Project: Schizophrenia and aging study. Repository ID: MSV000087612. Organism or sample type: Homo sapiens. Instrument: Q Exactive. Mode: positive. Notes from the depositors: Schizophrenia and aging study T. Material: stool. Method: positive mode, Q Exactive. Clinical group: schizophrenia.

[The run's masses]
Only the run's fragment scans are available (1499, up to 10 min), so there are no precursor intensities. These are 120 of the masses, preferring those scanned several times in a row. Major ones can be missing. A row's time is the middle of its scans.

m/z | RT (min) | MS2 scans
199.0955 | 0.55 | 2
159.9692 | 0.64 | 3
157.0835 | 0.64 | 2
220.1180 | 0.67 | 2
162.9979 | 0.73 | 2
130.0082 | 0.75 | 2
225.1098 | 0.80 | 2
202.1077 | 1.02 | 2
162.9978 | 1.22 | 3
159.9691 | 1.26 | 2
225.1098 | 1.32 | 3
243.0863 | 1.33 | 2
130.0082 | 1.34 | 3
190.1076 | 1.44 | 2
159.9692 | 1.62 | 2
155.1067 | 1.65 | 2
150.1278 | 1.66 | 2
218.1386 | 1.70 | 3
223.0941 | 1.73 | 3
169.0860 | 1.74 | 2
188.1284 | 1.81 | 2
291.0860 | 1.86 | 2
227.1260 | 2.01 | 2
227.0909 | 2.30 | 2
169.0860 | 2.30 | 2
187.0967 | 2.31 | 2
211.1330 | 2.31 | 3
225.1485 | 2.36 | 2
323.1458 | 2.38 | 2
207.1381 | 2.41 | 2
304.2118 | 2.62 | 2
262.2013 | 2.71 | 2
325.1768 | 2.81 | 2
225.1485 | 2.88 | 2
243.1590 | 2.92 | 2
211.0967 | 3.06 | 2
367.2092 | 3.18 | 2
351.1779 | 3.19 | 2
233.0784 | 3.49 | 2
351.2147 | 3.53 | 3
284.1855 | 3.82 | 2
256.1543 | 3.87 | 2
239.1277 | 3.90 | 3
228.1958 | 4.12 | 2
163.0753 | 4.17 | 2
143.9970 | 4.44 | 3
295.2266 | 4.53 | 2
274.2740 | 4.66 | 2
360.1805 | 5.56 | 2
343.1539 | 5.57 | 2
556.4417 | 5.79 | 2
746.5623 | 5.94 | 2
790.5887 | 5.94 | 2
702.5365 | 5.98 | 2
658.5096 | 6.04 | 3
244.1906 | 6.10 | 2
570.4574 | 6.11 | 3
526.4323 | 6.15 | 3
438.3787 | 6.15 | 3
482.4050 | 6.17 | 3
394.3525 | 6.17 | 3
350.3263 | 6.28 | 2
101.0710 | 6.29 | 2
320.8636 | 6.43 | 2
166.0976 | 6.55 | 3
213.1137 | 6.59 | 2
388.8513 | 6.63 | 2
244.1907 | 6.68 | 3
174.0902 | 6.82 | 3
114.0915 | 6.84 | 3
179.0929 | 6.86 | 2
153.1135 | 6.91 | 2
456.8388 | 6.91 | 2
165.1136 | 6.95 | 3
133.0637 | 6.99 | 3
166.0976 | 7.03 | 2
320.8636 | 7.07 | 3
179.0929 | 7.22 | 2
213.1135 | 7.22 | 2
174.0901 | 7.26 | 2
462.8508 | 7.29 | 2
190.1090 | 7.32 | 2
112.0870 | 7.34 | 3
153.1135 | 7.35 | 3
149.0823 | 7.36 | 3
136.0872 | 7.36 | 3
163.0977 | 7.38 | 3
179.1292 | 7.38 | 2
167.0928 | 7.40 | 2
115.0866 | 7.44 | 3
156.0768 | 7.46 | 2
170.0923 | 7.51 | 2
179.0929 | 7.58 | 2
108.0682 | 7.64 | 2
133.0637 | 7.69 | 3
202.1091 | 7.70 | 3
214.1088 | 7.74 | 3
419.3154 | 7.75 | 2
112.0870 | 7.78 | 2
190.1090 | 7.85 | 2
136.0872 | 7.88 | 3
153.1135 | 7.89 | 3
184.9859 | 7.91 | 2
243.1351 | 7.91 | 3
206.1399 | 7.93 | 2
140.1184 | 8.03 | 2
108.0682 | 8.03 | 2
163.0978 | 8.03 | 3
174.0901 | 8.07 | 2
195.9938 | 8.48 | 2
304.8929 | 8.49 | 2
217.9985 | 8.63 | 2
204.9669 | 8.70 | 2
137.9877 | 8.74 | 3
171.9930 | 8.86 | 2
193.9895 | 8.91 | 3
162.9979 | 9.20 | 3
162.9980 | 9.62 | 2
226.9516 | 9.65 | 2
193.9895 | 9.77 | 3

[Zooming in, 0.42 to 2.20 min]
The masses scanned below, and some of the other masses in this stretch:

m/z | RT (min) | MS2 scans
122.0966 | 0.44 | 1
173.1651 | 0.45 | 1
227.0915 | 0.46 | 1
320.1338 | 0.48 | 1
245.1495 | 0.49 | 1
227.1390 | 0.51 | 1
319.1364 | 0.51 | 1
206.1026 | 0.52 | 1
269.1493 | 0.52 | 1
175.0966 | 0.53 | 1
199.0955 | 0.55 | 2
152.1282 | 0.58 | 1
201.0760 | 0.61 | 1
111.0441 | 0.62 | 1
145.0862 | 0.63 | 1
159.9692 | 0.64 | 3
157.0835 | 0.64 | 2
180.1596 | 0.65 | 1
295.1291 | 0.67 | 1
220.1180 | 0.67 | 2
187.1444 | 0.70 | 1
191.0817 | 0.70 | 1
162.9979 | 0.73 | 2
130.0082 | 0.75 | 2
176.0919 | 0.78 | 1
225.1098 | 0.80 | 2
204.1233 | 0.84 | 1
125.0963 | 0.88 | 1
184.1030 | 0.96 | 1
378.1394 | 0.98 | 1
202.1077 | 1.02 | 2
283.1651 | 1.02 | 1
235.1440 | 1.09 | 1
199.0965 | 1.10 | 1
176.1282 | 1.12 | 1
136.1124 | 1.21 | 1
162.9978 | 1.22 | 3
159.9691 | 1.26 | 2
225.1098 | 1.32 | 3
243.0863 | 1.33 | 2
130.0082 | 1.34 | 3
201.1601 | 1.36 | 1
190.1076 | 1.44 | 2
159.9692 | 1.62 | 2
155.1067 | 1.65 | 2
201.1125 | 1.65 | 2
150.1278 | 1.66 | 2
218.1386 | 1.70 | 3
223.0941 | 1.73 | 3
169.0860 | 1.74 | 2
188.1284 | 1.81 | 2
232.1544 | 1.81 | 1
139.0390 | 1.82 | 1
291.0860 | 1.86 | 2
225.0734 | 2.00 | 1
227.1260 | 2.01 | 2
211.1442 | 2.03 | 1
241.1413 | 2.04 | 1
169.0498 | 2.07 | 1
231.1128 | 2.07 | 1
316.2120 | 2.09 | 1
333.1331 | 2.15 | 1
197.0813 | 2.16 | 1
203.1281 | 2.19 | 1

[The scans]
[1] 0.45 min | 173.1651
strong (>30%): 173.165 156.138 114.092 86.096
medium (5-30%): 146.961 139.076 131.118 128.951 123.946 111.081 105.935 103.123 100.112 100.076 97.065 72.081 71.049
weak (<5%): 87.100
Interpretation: Ion C9H21N2O+, likely [M+H]+ of C9H20N2O; structure open. Estimated probability 0.94. Likely class: Carboximidic acids and derivatives.

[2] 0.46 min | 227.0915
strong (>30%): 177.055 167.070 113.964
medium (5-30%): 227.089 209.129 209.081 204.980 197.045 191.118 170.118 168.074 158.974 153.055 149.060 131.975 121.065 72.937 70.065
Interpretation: Mass differences fit H2O to 209.081, C2H4O2 to 167.070. Small ions: 153.055 C8H9O3+, 121.065 C8H9O+, 70.065 C4H8N+. Often a marker: 70.065 (proline immonium); isomers are possible.

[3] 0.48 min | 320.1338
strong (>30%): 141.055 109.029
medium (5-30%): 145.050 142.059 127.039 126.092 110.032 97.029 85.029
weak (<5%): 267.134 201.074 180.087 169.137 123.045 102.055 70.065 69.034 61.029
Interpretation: Ion C13H22NO8+, likely [M+NH4]+ of C13H18O8; structure open. Estimated probability 0.97. Likely class: Organooxygen compounds.
Chance of each structure for C13H18O8 [M+NH4]+: Methoxybenzenediol + O-Hex, COc1cc(O)ccc1OC1OC(CO)C(O)C(O)C1O (0.26); COc1cc(O)cc(OC2OC(CO)C(O)C(O)C2O)c1 (0.13); Tachioside, COc1cc(OC2OC(CO)C(O)C(O)C2O)ccc1O (0.12); COc1ccc(O)c(OC2OC(CO)C(O)C(O)C2O)c1 (0.07); COc1c(O)cccc1OC1OC(CO)C(O)C(O)C1O (0.06); other (0.36)

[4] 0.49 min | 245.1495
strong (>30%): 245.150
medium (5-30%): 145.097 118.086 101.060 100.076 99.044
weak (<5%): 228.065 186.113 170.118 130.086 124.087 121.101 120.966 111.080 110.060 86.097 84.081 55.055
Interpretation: The ion is C11H21N2O4+. Estimated probability 0.98.

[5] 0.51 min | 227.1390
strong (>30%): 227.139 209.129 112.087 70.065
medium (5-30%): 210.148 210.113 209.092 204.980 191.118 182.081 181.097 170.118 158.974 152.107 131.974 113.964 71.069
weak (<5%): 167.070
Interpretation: Mass differences fit H2O to 209.129, 2 H2O to 191.118. Ion C11H19N2O3+, likely [M+H]+ of C11H18N2O3; structure open. Estimated probability 0.74. Likely class: Carboxylic acids and derivatives.

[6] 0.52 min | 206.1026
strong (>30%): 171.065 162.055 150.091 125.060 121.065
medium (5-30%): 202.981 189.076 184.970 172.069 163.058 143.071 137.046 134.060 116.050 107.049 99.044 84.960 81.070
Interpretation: Mass differences fit NH3 to 189.076, H2O + NH3 to 171.065. Ion C8H16NO5+, likely [M+NH4]+ of C8H12O5; structure open.

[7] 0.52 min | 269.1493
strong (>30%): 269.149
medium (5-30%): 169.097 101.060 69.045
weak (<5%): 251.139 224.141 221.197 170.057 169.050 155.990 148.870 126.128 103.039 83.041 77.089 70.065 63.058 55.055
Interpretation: Best ion formula, uncertain: C13H21N2O4+. Another ion of the same compound would help confirm this. Estimated probability 0.74.

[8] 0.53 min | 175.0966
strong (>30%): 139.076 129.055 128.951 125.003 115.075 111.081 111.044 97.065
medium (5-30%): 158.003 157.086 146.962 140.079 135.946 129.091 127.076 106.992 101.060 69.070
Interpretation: Ion C8H15O4+, likely [M+H]+ of C8H14O4; structure open. Estimated probability 0.95.

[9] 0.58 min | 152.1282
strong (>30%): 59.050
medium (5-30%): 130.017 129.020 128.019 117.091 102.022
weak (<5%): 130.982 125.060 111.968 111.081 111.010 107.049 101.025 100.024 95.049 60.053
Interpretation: Ion C6H18NO3+, likely [M+NH4]+ of C6H14O3; structure open. Estimated probability 0.96. Likely class: Organooxygen compounds.
Chance of each structure for C6H14O3 [M+NH4]+: poly(propylene glycol) macromolecule, CC(O)COC(C)CO (0.11); 1,1'-oxydi-2-propanol, CC(O)COCC(C)O (0.07); other (0.82)

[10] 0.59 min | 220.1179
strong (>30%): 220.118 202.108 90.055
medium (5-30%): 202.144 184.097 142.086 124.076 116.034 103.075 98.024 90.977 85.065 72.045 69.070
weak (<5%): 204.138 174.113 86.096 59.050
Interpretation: C9H17NO5, [M+H]+: pantothenic acid or an isomer (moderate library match). CC(C)(CO)C(O)C(=O)NCCC(=O)O. (Organic oxygen compounds > Organooxygen compounds)

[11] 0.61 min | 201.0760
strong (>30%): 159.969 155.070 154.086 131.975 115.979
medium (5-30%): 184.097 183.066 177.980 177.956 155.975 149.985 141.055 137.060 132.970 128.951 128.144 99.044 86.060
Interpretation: Mass differences fit H2O to 183.066, CH2O2 to 155.070, C2H4O2 to 141.055, CH2O2 + H2O to 137.060. Small ions: 155.070 C8H11O3+, 141.055 C7H9O3+, 137.060 C8H9O2+, 99.044 C5H7O2+.

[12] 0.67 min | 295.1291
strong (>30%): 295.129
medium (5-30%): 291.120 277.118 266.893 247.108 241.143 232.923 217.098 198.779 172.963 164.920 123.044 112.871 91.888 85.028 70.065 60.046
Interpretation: Mass differences fit H2O to 277.118. Best ion formula, uncertain: C14H19N2O5+.

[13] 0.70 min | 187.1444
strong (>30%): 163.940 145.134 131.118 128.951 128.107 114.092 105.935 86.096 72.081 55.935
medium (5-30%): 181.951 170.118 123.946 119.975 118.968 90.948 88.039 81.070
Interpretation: Mass differences fit NH3 to 170.118, C2H2O to 145.134. Ion C9H19N2O2+, likely [M+H]+ of C9H18N2O2; structure open. Estimated probability 0.89. Likely class: Carboxylic acids and derivatives. This scan alone may not settle the call.
Chance of each structure for C9H18N2O2 [M+H]+: N-(4-acetamidobutyl)propanamide, CCC(=O)NCCCCNC(C)=O (in silico) (0.19); other (0.81)

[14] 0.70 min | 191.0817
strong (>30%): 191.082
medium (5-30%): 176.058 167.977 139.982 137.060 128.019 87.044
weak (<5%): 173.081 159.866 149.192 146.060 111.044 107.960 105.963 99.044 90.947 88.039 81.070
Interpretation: Mass differences fit CH3NO to 146.060. Ion C10H11N2O2+, likely [M+H]+ of C10H10N2O2; structure open. Estimated probability 0.72.

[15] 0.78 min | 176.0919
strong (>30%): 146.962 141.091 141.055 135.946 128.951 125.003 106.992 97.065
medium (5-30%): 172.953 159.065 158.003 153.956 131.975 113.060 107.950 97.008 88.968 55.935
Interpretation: Mass differences fit NH3 to 159.065, H2O + NH3 to 141.055. The ion is C7H14NO4+. Some main peaks are unassigned, so the spectrum may be mixed.

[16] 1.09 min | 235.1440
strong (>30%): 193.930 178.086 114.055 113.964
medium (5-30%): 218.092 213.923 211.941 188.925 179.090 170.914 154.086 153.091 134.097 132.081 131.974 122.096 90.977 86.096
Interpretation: Best ion formula, uncertain: C13H19N2O2+. Another ion of the same compound would help confirm this. Estimated probability 0.68.

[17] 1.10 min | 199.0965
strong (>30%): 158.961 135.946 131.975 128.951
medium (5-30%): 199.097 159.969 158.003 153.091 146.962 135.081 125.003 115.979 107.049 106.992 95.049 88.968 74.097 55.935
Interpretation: Mass differences fit CH2O2 to 153.091, CH2O2 + H2O to 135.081. The ion is C10H15O4+. This scan alone may not settle the call. Some main peaks are unassigned, so the spectrum may be mixed.

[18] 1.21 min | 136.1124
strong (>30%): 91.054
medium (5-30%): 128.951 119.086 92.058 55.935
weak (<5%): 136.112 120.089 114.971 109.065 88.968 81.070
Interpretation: Mass differences fit NH3 to 119.086, C2H7N to 91.054. Best ion formula, uncertain: C9H14N+. Another ion of the same compound would help confirm this. Estimated probability 0.87.

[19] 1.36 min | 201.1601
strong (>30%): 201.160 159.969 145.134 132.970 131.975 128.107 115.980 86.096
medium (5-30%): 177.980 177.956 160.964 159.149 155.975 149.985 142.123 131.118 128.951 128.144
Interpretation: Mass differences fit C2H2O to 159.149. Ion C10H21N2O2+, likely [M+H]+ of C10H20N2O2; structure open. Some main peaks are unassigned, so the spectrum may be mixed.

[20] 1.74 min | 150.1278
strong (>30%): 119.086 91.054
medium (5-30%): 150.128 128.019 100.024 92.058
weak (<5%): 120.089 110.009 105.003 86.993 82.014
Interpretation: Mass differences fit CH5N to 119.086, C3H9N to 91.054. The ion is C10H16N+. Estimated probability 0.98. Likely class: Benzene and substituted derivatives. This scan alone may not settle the call.

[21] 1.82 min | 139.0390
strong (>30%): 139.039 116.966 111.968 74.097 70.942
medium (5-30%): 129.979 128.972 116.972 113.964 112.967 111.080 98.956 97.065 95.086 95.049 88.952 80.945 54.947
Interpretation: Mass differences fit CO2 to 95.049. Best ion formula, uncertain: C7H7O3+. This spectrum alone may not be enough to confirm it. Some main peaks are unassigned, so the spectrum may be mixed.

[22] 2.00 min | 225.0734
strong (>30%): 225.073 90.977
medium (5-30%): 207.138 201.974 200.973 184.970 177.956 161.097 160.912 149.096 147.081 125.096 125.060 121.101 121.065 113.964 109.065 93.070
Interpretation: The ion is C9H14NaO5+. Another ion of the same compound would help confirm this.

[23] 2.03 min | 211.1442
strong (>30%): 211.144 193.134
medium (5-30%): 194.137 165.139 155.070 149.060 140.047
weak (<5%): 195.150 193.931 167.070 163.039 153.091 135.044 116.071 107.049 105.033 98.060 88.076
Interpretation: Mass differences fit H2O to 193.134. Ion C11H19N2O2+, likely [M+H]+ of C11H18N2O2; structure open. Estimated probability 0.74.
Chance of each structure for C11H18N2O2 [M+H]+: 8-(1H-imidazol-5-yl)octanoic acid, O=C(O)CCCCCCCc1cnc[nH]1 (0.35); other (0.65)

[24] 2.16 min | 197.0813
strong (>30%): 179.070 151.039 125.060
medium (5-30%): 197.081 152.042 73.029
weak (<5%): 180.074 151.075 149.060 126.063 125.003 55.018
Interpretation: Mass differences fit H2O to 179.070, C2H6O to 151.039. [M+H]+ of C10H12O4; best candidate, uncertain: beta-Hydroxypropiovanillone, COc1cc(C(=O)CCO)ccc1O. Estimated probability 0.57. Likely class: Organooxygen compounds.
Chance of each structure for C10H12O4 [M+H]+: beta-Hydroxypropiovanillone, COc1cc(C(=O)CCO)ccc1O (0.57); 3-hydroxy-1-(3-hydroxy-4-methoxyphenyl)propan-1-one, COc1ccc(C(=O)CCO)cc1O (0.03); other (0.40)

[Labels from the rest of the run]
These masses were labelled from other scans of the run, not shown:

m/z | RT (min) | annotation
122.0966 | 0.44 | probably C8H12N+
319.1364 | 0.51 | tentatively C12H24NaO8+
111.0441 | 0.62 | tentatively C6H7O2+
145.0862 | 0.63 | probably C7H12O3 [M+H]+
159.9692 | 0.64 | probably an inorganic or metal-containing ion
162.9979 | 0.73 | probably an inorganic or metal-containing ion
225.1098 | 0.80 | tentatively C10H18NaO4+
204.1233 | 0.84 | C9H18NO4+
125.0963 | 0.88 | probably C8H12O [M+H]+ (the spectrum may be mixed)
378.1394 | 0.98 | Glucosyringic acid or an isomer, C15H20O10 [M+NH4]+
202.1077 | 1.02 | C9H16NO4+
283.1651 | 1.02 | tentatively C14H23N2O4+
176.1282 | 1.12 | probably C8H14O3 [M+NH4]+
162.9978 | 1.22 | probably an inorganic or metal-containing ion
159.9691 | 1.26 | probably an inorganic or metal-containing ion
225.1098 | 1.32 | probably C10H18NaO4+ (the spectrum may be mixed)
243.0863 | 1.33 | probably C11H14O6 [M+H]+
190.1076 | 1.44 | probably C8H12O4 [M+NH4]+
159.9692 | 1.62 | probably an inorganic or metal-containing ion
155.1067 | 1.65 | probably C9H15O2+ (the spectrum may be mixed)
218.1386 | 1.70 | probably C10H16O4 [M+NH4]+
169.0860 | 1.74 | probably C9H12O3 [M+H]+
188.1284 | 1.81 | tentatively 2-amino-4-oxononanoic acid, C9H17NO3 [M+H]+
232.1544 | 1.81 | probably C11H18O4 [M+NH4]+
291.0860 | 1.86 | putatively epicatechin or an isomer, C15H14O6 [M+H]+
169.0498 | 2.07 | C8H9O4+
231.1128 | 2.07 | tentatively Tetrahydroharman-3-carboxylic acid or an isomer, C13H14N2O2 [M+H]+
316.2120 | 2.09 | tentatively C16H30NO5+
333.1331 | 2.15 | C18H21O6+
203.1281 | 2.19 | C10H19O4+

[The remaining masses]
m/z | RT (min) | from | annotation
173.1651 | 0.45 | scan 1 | probably C9H20N2O [M+H]+
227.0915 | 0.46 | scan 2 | unlabelled
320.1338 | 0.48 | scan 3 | probably C13H18O8 [M+NH4]+
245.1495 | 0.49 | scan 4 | C11H21N2O4+
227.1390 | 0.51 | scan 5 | probably C11H18N2O3 [M+H]+
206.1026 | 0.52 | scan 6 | probably C8H12O5 [M+NH4]+
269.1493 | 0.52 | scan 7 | tentatively C13H21N2O4+
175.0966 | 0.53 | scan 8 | probably C8H14O4 [M+H]+
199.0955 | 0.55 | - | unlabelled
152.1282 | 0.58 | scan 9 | probably C6H14O3 [M+NH4]+
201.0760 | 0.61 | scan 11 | unlabelled
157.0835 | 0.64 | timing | probably [M+Na]+ of the molecule that gives 152.1282 (C6H14O3)
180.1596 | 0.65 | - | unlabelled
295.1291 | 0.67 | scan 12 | tentatively C14H19N2O5+
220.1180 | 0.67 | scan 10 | tentatively pantothenic acid or an isomer, C9H17NO5 [M+H]+
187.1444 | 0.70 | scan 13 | probably C9H18N2O2 [M+H]+
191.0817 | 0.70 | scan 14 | probably C10H10N2O2 [M+H]+
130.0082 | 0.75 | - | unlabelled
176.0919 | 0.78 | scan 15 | probably C7H14NO4+ (the spectrum may be mixed)
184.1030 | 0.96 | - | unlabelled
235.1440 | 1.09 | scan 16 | tentatively C13H19N2O2+
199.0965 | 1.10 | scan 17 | probably C10H15O4+ (the spectrum may be mixed)
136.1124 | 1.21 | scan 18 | tentatively C9H14N+
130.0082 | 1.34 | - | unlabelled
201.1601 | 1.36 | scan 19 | probably C10H20N2O2 [M+H]+ (the spectrum may be mixed)
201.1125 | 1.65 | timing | probably [M+H]+ of the molecule that gives 218.1386 (C10H16O4)
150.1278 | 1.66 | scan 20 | probably C10H16N+
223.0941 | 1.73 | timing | probably [M+Na]+ of the molecule that gives 218.1386 (C10H16O4)
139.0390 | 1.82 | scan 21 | tentatively C7H7O3+ (the spectrum may be mixed)
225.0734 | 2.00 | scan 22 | probably C9H14NaO5+
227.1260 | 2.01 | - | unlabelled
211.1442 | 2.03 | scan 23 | probably C11H18N2O2 [M+H]+
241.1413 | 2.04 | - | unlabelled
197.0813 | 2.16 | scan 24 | tentatively beta-Hydroxypropiovanillone, C10H12O4 [M+H]+

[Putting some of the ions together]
- At 0.58 min, 2 masses probably come from one molecule, C6H14O3: 152.1282 [M+NH4]+ and 157.0835 [M+Na]+.
- At 1.70 min, 3 masses probably come from one molecule, C10H16O4: 218.1386 [M+NH4]+, 201.1125 [M+H]+ and 223.0941 [M+Na]+.